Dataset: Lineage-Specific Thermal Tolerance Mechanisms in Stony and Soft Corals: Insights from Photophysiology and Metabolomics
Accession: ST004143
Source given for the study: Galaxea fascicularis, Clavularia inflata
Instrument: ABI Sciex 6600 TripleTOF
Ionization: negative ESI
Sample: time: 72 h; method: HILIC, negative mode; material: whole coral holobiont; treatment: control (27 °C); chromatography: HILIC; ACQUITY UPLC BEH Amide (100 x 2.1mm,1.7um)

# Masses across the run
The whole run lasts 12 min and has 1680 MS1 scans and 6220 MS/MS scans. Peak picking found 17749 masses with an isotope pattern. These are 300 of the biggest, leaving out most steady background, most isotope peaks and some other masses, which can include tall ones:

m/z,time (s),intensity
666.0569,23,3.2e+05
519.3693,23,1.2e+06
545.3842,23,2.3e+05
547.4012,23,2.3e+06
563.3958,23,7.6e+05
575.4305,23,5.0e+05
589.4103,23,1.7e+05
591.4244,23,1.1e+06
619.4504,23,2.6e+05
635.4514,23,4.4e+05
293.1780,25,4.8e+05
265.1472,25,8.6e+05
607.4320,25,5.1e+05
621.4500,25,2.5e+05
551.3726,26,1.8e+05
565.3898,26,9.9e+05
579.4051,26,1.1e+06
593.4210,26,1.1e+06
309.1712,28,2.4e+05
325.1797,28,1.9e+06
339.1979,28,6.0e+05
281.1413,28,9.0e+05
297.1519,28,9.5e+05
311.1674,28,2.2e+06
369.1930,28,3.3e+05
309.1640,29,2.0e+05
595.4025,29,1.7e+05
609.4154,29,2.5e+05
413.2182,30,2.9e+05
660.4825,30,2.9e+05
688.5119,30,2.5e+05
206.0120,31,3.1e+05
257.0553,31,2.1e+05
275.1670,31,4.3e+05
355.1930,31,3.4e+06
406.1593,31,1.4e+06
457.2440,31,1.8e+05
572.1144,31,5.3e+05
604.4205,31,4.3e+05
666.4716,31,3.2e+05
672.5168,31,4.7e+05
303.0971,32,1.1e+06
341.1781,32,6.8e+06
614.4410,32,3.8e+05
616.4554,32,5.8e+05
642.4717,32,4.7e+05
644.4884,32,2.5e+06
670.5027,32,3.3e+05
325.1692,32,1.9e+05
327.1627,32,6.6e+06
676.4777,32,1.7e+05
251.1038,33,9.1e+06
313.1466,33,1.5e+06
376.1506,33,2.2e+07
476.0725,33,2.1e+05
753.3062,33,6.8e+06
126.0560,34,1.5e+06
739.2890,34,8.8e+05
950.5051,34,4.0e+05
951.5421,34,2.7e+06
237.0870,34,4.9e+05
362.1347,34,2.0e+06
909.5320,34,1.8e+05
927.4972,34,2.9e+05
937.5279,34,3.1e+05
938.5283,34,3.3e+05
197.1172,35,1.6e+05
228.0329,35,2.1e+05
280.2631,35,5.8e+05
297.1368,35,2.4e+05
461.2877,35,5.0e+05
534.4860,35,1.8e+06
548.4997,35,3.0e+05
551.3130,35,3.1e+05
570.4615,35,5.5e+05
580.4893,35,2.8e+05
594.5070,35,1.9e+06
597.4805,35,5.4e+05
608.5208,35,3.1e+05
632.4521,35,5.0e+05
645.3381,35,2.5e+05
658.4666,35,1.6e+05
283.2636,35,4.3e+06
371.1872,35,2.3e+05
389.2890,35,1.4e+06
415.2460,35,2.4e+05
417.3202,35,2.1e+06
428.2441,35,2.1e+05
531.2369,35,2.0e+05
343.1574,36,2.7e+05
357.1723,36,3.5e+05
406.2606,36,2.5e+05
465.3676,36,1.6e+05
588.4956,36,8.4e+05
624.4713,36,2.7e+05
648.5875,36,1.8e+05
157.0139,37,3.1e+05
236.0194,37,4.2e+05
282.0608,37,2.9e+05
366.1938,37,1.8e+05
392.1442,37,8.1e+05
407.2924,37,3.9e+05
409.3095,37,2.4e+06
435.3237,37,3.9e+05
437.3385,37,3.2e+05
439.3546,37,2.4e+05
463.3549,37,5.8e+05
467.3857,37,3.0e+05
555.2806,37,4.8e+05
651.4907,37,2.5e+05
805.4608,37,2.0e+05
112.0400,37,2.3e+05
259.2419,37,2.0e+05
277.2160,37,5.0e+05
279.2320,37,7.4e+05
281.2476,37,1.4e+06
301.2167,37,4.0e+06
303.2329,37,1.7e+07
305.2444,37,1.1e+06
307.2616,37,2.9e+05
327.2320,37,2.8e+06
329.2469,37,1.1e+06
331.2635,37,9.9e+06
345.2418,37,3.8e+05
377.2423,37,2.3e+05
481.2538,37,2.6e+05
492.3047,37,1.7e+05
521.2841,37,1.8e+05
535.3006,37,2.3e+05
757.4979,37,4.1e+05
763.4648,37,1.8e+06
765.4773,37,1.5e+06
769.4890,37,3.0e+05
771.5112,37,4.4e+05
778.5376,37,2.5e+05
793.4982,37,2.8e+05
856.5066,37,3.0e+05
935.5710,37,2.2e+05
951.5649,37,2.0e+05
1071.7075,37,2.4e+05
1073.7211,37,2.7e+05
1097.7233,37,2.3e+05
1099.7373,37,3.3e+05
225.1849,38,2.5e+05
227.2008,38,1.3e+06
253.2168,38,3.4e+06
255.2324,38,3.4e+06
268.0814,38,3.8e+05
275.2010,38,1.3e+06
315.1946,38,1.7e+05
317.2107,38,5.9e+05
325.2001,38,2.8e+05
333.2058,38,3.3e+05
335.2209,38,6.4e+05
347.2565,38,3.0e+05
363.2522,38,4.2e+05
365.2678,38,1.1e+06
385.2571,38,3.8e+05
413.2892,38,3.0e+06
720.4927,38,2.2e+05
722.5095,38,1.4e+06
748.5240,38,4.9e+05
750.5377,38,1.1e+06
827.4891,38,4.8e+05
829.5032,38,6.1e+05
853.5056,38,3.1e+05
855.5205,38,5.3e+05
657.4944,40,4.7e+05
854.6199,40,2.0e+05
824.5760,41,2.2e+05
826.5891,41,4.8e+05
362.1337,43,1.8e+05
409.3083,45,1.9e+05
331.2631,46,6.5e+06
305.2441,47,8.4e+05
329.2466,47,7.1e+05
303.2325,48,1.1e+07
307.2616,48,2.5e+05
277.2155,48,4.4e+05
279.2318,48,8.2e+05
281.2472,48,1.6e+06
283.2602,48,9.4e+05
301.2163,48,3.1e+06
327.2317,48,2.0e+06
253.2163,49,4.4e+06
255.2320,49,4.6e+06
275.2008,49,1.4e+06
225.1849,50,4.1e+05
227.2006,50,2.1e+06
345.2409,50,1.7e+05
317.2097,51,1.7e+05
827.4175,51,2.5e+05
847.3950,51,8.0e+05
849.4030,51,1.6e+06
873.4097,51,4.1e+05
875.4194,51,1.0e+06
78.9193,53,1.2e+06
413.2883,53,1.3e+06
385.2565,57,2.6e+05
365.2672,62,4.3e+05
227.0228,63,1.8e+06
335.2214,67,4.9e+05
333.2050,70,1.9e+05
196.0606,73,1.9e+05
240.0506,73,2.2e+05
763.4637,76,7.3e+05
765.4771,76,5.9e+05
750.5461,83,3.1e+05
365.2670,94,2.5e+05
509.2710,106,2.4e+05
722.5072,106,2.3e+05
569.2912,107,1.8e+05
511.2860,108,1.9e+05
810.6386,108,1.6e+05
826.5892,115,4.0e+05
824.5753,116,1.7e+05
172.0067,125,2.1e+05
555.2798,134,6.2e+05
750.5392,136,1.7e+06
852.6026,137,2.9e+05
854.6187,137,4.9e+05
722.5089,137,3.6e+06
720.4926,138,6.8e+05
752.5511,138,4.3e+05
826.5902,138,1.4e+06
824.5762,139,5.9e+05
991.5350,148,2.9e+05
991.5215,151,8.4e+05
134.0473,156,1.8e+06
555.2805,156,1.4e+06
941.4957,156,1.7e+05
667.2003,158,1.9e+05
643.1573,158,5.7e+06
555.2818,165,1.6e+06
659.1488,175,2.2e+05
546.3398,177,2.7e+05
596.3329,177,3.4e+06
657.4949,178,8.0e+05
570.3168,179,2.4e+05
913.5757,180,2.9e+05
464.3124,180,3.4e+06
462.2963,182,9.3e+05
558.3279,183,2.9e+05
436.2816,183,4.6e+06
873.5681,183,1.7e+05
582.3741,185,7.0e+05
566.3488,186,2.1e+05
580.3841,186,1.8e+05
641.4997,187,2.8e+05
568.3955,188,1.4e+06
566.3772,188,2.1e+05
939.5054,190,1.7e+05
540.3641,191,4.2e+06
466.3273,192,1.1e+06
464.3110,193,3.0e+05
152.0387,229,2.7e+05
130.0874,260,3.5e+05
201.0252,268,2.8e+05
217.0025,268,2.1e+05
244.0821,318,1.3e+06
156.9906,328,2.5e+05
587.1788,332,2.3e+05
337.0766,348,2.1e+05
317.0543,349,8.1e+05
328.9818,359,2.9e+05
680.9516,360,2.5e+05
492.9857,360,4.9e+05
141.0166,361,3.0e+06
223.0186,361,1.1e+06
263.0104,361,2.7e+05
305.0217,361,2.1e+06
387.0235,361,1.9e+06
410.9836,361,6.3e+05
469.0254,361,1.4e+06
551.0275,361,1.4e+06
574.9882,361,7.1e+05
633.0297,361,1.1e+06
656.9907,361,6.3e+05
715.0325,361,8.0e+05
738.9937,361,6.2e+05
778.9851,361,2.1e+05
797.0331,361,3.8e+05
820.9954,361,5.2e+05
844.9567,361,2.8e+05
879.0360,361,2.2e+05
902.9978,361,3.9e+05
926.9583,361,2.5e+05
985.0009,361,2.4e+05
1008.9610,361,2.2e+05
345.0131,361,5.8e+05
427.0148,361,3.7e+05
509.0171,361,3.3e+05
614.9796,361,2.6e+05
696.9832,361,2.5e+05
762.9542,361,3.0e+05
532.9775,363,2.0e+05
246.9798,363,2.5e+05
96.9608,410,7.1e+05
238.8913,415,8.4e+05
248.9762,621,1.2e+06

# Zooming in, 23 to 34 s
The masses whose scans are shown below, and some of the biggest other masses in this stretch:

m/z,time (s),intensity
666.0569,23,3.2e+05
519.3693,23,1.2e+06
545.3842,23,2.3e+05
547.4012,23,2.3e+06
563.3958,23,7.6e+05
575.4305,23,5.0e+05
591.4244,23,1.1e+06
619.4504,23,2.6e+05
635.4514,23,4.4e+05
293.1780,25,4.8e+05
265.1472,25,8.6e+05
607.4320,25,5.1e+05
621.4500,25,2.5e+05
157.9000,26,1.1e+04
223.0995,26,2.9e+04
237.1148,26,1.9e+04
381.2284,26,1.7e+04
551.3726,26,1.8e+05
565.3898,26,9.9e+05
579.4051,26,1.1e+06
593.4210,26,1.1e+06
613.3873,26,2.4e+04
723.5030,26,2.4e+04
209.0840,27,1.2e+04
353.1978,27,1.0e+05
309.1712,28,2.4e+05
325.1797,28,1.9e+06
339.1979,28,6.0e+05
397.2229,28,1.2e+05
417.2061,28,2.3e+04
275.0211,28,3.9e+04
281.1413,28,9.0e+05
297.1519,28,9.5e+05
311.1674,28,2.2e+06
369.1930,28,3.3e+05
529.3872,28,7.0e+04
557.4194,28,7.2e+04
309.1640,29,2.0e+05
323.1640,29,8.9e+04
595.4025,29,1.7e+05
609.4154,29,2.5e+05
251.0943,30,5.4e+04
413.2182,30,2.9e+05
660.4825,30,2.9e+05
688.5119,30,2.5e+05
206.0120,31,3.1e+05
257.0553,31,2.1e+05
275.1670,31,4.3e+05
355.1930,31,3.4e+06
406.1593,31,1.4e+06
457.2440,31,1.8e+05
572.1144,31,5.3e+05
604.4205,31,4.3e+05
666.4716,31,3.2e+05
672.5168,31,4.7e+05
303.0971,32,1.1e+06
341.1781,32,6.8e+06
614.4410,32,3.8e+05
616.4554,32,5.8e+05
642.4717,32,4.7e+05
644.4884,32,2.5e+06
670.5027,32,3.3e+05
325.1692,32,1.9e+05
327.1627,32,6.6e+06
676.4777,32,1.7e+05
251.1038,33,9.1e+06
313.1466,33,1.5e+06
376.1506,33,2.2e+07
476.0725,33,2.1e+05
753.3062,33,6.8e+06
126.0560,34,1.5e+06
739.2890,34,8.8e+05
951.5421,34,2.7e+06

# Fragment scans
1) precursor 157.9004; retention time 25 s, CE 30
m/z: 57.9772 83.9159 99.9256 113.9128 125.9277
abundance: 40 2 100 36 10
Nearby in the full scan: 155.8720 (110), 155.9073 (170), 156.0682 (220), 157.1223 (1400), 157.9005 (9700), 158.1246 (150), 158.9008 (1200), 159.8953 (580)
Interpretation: Likely inorganic or metal-containing ion. Estimated probability 0.80.

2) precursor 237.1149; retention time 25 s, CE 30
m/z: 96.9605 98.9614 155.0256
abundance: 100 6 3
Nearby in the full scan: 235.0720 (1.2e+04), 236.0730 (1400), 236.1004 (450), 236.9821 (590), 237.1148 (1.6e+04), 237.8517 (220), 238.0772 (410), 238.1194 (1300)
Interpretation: Likely formula C10H22O4S ([M-H]-, ion C10H21O4S-). Estimated probability 0.82. Likely class: Organic sulfuric acids and derivatives. A better scan would help confirm this.
Assigned peaks:
- 96.9605 HO4S-
Candidates for C10H22O4S [M-H]-, with the chance of each:
- 0.14 decyl hydrogen sulfate, CCCCCCCCCCOS(=O)(=O)O
- 0.05 3-ethyloctyl hydrogen sulfate, CCCCCC(CC)CCOS(=O)(=O)O
- 0.05 decan-2-yl hydrogen sulfate, CCCCCCCCC(C)OS(=O)(=O)O
- 0.76 not listed

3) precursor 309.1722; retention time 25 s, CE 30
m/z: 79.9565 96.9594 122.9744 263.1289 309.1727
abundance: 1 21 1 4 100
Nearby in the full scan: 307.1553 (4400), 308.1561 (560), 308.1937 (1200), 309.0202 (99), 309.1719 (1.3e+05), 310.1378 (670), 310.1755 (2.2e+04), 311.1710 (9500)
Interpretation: Likely C12-ae1s (tentative), CCCCCCCCCCCCOCCOS(=O)(=O)O or a close isomer (C14H30O5S, [M-H]-). Estimated probability 0.80. Likely class: Organic sulfuric acids and derivatives.
Assigned peaks:
- 309.1727 C14H29O5S- precursor
- 263.1289 C12H23O4S-
- 96.9594 HO4S-

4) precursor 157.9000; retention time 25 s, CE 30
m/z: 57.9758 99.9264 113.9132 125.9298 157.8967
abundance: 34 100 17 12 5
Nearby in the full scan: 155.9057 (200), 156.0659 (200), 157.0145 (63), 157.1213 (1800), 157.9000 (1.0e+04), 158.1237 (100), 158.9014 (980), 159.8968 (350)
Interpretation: Likely inorganic or metal-containing ion. Estimated probability 0.80.

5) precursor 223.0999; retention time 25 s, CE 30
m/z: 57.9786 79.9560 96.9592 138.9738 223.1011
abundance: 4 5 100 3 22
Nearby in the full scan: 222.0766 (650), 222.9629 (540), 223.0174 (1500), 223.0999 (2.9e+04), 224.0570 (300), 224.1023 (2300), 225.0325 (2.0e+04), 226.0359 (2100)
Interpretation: Likely formula C9H20O4S ([M-H]-, ion C9H19O4S-). Estimated probability 0.99. Likely class: Organic sulfuric acids and derivatives.
Assigned peaks:
- 223.1011 C9H19O4S- precursor
- 96.9592 HO4S-
Candidates for C9H20O4S [M-H]-, with the chance of each:
- 0.11 Monononyl sulfate, CCCCCCCCCOS(=O)(=O)O
- 0.03 7-methyloctyl hydrogen sulfate, CC(C)CCCCCCOS(=O)(=O)O
- 0.03 3-methyloctyl hydrogen sulfate, CCCCCC(C)CCOS(=O)(=O)O
- 0.83 not listed

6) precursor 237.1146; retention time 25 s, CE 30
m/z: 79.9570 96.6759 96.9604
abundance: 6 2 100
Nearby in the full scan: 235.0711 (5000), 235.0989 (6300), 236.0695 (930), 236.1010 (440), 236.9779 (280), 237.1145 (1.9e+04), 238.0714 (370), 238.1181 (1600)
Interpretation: Likely formula C10H22O4S ([M-H]-, ion C10H21O4S-). Estimated probability 0.89. Likely class: Organic sulfuric acids and derivatives.
Assigned peaks:
- 96.9604 HO4S-
Candidates for C10H22O4S [M-H]-, with the chance of each:
- 0.15 decyl hydrogen sulfate, CCCCCCCCCCOS(=O)(=O)O
- 0.05 3-ethyloctyl hydrogen sulfate, CCCCCC(CC)CCOS(=O)(=O)O
- 0.05 decan-2-yl hydrogen sulfate, CCCCCCCCC(C)OS(=O)(=O)O
- 0.75 not listed

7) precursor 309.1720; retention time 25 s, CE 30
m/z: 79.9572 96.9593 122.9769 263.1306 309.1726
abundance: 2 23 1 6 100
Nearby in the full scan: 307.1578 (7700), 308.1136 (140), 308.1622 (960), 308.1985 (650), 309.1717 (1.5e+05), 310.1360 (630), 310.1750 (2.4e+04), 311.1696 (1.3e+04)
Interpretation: Likely C12-ae1s (tentative), CCCCCCCCCCCCOCCOS(=O)(=O)O or a close isomer (C14H30O5S, [M-H]-). Estimated probability 0.80. Likely class: Organic sulfuric acids and derivatives.
Assigned peaks:
- 309.1726 C14H29O5S- precursor
- 263.1306 C12H23O4S-
- 96.9593 HO4S-

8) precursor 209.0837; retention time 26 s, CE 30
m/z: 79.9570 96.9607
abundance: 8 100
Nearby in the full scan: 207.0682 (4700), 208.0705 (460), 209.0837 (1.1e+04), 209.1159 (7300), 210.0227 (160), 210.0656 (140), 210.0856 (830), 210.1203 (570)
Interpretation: Likely inorganic or metal-containing ion. Estimated probability 0.80.

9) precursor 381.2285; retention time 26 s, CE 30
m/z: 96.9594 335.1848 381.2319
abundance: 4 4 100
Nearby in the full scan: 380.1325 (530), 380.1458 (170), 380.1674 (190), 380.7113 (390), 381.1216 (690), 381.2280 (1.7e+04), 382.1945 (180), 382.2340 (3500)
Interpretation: Likely formula C16H34O4S ([M+CH3COO]-, ion C18H37O6S-). Another ion of the same compound would help confirm this. Estimated probability 0.84.
Assigned peaks:
- 381.2319 C18H37O6S- precursor
- 96.9594 HO4S-

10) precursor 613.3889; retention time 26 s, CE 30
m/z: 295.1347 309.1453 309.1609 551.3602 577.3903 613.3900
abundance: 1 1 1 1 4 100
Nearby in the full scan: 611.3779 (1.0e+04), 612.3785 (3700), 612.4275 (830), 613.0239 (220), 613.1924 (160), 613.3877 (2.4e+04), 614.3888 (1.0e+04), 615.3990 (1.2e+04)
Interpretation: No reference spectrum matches. Formula candidates: C33H57O10-, score 0.22.

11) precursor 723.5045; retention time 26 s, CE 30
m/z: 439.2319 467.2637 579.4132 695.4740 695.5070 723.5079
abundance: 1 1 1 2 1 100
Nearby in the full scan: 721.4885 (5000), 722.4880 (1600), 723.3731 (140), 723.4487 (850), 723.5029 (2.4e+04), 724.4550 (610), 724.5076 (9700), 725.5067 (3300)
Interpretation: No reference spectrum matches. Formula candidates: C41H71O10-, score 0.29. Losses from the precursor: CO to 695.5070, C2H4 to 695.4740.

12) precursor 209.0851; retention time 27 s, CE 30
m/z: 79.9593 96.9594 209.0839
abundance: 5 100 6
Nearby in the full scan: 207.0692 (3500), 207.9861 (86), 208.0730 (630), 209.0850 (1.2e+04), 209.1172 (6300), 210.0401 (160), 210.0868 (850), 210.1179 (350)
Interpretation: Likely formula C8H18O4S ([M-H]-, ion C8H17O4S-). Estimated probability 0.99. Likely class: Organic sulfuric acids and derivatives.
Assigned peaks:
- 209.0839 C8H17O4S- precursor
- 96.9594 HO4S-

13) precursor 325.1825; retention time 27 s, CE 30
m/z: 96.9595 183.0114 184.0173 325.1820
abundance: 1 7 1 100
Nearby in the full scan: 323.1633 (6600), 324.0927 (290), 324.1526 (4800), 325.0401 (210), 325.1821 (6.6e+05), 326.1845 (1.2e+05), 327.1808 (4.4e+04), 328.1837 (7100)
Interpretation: Tentatively Dodecylbenzenesulfonic acid, CCCCCCCCCCCCc1ccc(S(=O)(=O)O)cc1 or a related isomer (C18H30O3S, [M-H]-). Estimated probability 0.53. Likely class: Benzene and substituted derivatives.
Assigned peaks:
- 325.1820 C18H29O3S- precursor
- 183.0114 C8H7O3S-
Candidates for C18H30O3S [M-H]-, with the chance of each:
- 0.48 Dodecylbenzenesulfonic acid, CCCCCCCCCCCCc1ccc(S(=O)(=O)O)cc1
- 0.12 4-dodecan-3-ylbenzenesulfonic acid, CCCCCCCCCC(CC)c1ccc(S(=O)(=O)O)cc1
- 0.40 not listed

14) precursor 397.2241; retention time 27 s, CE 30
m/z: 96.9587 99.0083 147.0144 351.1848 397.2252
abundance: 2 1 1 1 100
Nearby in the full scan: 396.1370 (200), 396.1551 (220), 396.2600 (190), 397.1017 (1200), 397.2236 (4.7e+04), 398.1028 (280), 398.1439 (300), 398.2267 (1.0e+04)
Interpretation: Ion formula probably C18H37O7S-. Estimated probability 0.71.
Assigned peaks:
- 397.2252 C18H37O7S- precursor
- 351.1848 C16H31O6S-
- 99.0083 C4H3O3-
- 96.9587 HO4S-
Candidates for C18H38O7S [M-H]-, with the chance of each:
- 0.44 2-[2-(2-dodecoxyethoxy)ethoxy]ethyl hydrogen sulfate, CCCCCCCCCCCCOCCOCCOCCOS(=O)(=O)O
- 0.04 9,10,18-trihydroxyoctadecan-8-yl hydrogen sulfate, CCCCCCCC(OS(=O)(=O)O)C(O)C(O)CCCCCCCCO
- 0.52 not listed

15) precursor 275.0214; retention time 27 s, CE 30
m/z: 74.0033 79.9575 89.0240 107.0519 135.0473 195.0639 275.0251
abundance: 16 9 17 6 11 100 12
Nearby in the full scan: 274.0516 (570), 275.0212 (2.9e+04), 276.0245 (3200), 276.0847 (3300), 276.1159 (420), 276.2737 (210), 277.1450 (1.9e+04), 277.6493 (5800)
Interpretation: Likely formula C10H12O7S ([M-H]-, ion C10H11O7S-). Estimated probability 0.99.
Assigned peaks:
- 275.0251 C10H11O7S- precursor
- 195.0639 C10H11O4-
- 89.0240 C3H5O3-
Candidates for C10H12O7S [M-H]-, with the chance of each:
- 0.16 COC(=O)C(O)Cc1ccc(OS(=O)(=O)O)cc1 (in silico)
- 0.84 not listed

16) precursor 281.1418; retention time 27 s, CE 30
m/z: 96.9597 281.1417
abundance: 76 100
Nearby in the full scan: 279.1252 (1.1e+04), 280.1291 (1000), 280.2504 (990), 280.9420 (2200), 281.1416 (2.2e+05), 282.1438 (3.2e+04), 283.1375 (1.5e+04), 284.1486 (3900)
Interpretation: Likely formula C12H26O5S ([M-H]-, ion C12H25O5S-). Estimated probability 0.99. Likely class: Organic sulfuric acids and derivatives.
Assigned peaks:
- 281.1417 C12H25O5S- precursor
- 96.9597 HO4S-
Candidates for C12H26O5S [M-H]-, with the chance of each:
- 0.12 12-hydroxydodecyl hydrogen sulfate, O=S(=O)(O)OCCCCCCCCCCCCO
- 0.06 2-hydroxydodecyl hydrogen sulfate, CCCCCCCCCCC(O)COS(=O)(=O)O
- 0.82 not listed

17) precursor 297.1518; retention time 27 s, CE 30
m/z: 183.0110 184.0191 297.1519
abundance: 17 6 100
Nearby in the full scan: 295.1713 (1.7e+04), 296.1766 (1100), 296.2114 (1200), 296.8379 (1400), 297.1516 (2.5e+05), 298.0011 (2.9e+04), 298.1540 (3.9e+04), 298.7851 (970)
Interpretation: Likely formula C16H26O3S ([M-H]-, ion C16H25O3S-). Estimated probability 1.00. Likely class: Benzene and substituted derivatives.
Assigned peaks:
- 297.1519 C16H25O3S- precursor
- 183.0110 C8H7O3S-
Candidates for C16H26O3S [M-H]-, with the chance of each:
- 0.18 4-decan-2-ylbenzenesulfonic acid, CCCCCCCCC(C)c1ccc(S(=O)(=O)O)cc1
- 0.07 4-decan-3-ylbenzenesulfonic acid, CCCCCCCC(CC)c1ccc(S(=O)(=O)O)cc1
- 0.05 C10-LAS, CCCCCCC(CCC)c1ccc(S(=O)(=O)O)cc1
- 0.03 4-decan-5-ylbenzenesulfonic acid, CCCCCC(CCCC)c1ccc(S(=O)(=O)O)cc1
- 0.67 not listed

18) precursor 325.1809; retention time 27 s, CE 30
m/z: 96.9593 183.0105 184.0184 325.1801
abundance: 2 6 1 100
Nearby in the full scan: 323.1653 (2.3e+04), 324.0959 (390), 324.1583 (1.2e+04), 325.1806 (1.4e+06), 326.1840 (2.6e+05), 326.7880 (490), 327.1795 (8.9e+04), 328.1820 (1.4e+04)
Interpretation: Tentatively Dodecylbenzenesulfonic acid, CCCCCCCCCCCCc1ccc(S(=O)(=O)O)cc1 or a related isomer (C18H30O3S, [M-H]-). Estimated probability 0.53.
Assigned peaks:
- 325.1801 C18H29O3S- precursor
- 183.0105 C8H7O3S-
Candidates for C18H30O3S [M-H]-, with the chance of each:
- 0.43 Dodecylbenzenesulfonic acid, CCCCCCCCCCCCc1ccc(S(=O)(=O)O)cc1
- 0.05 4-dodecan-3-ylbenzenesulfonic acid, CCCCCCCCCC(CC)c1ccc(S(=O)(=O)O)cc1
- 0.52 not listed

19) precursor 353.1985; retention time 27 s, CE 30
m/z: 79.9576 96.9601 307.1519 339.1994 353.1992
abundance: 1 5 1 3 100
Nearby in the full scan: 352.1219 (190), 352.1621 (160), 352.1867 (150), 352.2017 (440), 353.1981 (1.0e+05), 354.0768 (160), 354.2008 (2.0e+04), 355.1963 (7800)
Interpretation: Ion formula probably C16H33O6S-. Estimated probability 0.51.
Assigned peaks:
- 353.1992 C16H33O6S- precursor
- 96.9601 HO4S-
Candidates for C16H34O6S [M-H]-, with the chance of each:
- 0.15 1-hydroperoxyhexadecan-4-yl hydrogen sulfate, CCCCCCCCCCCCC(CCCOO)OS(=O)(=O)O
- 0.03 2-(2-dodecoxyethoxy)ethyl hydrogen sulfate, CCCCCCCCCCCCOCCOCCOS(=O)(=O)O
- 0.82 not listed

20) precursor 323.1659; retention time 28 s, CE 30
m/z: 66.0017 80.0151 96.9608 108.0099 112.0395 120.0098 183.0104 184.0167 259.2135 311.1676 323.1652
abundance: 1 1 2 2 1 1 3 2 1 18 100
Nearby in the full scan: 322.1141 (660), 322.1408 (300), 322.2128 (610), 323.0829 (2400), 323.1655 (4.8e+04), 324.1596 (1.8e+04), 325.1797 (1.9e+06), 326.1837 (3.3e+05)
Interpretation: Ion formula probably C18H27O3S-. A better scan would help confirm this. Estimated probability 0.71.
Assigned peaks:
- 323.1652 C18H27O3S- precursor
- 183.0104 C8H7O3S-
Candidates for C18H28O3S [M-H]-, with the chance of each:
- 0.12 4-[6-(3-methylcyclopentyl)hexan-3-yl]benzenesulfonic acid, CCC(CCCC1CCC(C)C1)c1ccc(S(=O)(=O)O)cc1
- 0.04 4-[6-(3-methylcyclopentyl)hexan-2-yl]benzenesulfonic acid, CC1CCC(CCCCC(C)c2ccc(S(=O)(=O)O)cc2)C1
- 0.04 4-(7-cyclopentylheptan-2-yl)benzenesulfonic acid, CC(CCCCCC1CCCC1)c1ccc(S(=O)(=O)O)cc1
- 0.03 CCCCCCCC1CCC(C)c2ccc(S(=O)(=O)O)cc21
- 0.77 not listed

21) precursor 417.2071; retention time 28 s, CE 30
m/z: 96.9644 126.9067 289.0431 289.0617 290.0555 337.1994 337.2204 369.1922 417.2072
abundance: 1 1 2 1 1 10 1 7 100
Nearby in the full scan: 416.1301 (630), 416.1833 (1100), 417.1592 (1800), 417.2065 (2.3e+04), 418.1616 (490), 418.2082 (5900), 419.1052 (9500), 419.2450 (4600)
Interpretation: Ion formula probably C18H38ClO6S-. Another ion of the same compound would help confirm this. Estimated probability 0.59.
Assigned peaks:
- 417.2072 C18H38ClO6S- precursor
- 337.1994 C17H34ClO2S-

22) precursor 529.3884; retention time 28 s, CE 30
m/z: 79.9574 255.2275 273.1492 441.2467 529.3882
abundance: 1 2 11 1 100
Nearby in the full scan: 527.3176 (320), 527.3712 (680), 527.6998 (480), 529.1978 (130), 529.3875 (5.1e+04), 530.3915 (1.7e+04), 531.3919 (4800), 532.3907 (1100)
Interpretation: Ion formula probably C30H57O5S-.

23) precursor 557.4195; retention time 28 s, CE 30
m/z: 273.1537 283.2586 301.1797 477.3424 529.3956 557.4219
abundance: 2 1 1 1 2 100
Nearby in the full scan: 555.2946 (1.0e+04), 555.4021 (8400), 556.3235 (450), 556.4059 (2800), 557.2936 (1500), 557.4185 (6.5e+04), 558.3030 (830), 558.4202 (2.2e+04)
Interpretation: Ion formula probably C35H57O5-. Another ion of the same compound would help confirm this.

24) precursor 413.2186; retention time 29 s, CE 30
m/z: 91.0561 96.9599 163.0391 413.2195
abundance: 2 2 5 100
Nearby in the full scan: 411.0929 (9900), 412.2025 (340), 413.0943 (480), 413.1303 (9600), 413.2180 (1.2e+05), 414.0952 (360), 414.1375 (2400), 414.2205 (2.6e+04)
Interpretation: Ion formula probably C18H37O8S-. Another ion of the same compound would help confirm this. Estimated probability 0.68.
Assigned peaks:
- 413.2195 C18H37O8S- precursor
- 163.0391 C9H7O3-
- 96.9599 HO4S-
- 91.0561 C7H7-

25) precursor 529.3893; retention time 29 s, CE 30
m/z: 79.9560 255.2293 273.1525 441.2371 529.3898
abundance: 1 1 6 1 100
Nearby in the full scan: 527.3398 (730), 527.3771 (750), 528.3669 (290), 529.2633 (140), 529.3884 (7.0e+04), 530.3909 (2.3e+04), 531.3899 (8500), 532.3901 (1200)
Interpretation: Ion formula probably C30H57O5S-. Estimated probability 0.57.
Assigned peaks:
- 529.3898 C30H57O5S- precursor
- 273.1525 C14H25O3S-
- 255.2293 C16H31O2-

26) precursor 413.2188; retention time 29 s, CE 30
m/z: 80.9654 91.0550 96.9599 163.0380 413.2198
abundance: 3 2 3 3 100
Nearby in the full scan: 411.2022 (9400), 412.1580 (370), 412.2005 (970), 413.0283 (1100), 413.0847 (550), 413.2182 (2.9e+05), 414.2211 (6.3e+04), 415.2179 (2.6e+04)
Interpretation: Ion formula probably C18H37O8S-. Another ion of the same compound would help confirm this. Estimated probability 0.68.
Assigned peaks:
- 413.2198 C18H37O8S- precursor
- 163.0380 C9H7O3-
- 96.9599 HO4S-
- 91.0550 C7H7-
- 80.9654 HO3S-

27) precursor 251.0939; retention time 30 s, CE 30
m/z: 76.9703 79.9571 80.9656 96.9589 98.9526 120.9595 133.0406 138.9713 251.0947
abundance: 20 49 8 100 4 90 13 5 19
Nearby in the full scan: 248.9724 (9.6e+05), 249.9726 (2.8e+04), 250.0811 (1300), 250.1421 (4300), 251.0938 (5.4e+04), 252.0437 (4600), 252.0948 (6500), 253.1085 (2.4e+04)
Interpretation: Likely formula C10H20O5S ([M-H]-, ion C10H19O5S-). Estimated probability 0.92. Likely class: Organic sulfonic acids and derivatives.
Assigned peaks:
- 251.0947 C10H19O5S- precursor
- 138.9713 C2H3O5S-
- 120.9595 C2HO4S-
- 96.9589 HO4S-
- 80.9656 HO3S-
- 76.9703 CHO2S-
Candidates for C10H20O5S [M-H]-, with the chance of each:
- 0.47 2-octoxy-2-oxoethanesulfonic acid, CCCCCCCCOC(=O)CS(=O)(=O)O
- 0.06 2-(6-methylheptoxy)-2-oxoethanesulfonic acid, CC(C)CCCCCOC(=O)CS(=O)(=O)O
- 0.05 CCCCC(CC)COC(=O)CS(=O)(=O)O (in silico)
- 0.42 not listed

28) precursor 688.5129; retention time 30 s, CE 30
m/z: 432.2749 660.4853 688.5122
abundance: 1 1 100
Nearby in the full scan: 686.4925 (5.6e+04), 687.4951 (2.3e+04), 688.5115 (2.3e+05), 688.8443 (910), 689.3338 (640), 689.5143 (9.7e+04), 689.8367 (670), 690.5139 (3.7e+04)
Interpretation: Ion formula probably C41H70NO7-. Another ion of the same compound would help confirm this. Estimated probability 0.80.
Assigned peaks:
- 688.5122 C41H70NO7- precursor
- 660.4853 C39H66NO7-
- 432.2749 C25H38NO5-

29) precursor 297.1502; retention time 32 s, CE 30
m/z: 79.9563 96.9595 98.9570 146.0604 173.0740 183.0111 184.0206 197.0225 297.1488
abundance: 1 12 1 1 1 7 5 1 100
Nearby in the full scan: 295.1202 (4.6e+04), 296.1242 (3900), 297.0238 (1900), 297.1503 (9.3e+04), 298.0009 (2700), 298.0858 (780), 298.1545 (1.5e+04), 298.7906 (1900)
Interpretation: The ion is C16H25O3S-. Estimated probability 0.98. Likely class: Benzene and substituted derivatives.
Assigned peaks:
- 297.1488 C16H25O3S- precursor
- 183.0111 C8H7O3S-

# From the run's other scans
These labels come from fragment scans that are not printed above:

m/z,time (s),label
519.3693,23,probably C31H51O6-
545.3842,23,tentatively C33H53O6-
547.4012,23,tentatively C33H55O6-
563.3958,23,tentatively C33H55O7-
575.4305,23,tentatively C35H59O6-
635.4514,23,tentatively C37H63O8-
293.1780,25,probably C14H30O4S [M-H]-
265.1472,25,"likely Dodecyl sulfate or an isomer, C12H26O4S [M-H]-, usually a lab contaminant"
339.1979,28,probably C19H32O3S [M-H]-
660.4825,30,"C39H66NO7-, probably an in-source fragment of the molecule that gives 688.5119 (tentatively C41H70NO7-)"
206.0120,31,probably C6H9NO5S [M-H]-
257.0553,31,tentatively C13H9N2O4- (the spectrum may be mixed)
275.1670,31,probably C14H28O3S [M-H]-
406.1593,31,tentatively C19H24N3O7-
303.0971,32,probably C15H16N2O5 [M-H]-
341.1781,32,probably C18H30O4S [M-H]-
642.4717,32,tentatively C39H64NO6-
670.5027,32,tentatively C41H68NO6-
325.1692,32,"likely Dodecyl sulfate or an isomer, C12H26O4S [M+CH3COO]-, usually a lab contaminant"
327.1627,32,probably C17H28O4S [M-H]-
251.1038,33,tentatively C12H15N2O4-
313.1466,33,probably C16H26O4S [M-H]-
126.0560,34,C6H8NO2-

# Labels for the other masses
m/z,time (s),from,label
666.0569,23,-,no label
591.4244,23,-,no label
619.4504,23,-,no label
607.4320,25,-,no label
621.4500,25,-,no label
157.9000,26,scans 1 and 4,probably an inorganic or metal-containing ion
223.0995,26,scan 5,probably C9H20O4S [M-H]-
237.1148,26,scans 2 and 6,probably C10H22O4S [M-H]-
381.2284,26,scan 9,probably C16H34O4S [M+CH3COO]-
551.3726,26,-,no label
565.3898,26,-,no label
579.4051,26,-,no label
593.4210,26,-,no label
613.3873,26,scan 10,no label
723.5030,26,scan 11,no label
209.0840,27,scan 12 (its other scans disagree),probably C8H18O4S [M-H]-
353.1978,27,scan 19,tentatively C16H33O6S-
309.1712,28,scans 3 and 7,"likely C12-ae1s (tentative) or an isomer, C14H30O5S [M-H]-, usually a lab contaminant"
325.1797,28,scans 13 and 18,"tentatively Dodecylbenzenesulfonic acid or an isomer, C18H30O3S [M-H]-, usually a lab contaminant"
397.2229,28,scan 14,tentatively C18H37O7S-
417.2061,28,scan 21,tentatively C18H38ClO6S-
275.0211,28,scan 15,probably C10H12O7S [M-H]-
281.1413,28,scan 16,probably C12H26O5S [M-H]-
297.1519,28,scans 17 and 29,probably C16H26O3S [M-H]-
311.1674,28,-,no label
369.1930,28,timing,"probably [M+CH3COO]- of the molecule that gives 309.1712 (likely C12-ae1s (tentative) or an isomer), usually a lab contaminant"
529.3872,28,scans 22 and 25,tentatively C30H57O5S-
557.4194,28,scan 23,tentatively C35H57O5-
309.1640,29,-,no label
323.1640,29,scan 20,tentatively C18H27O3S-
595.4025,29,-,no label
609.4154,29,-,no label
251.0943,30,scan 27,probably C10H20O5S [M-H]-
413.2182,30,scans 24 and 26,tentatively C18H37O8S-
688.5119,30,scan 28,tentatively C41H70NO7-
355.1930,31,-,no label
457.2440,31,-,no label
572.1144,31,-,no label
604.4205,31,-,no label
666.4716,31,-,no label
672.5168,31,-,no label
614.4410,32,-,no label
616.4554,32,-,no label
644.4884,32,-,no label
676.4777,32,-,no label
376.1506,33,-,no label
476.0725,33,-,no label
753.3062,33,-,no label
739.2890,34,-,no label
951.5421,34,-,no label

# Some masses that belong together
- At 28 s, 2 masses probably come from one molecule, likely C12-ae1s (tentative) or an isomer (C14H30O5S), usually a lab contaminant: 309.1712 [M-H]- and 369.1930 [M+CH3COO]-.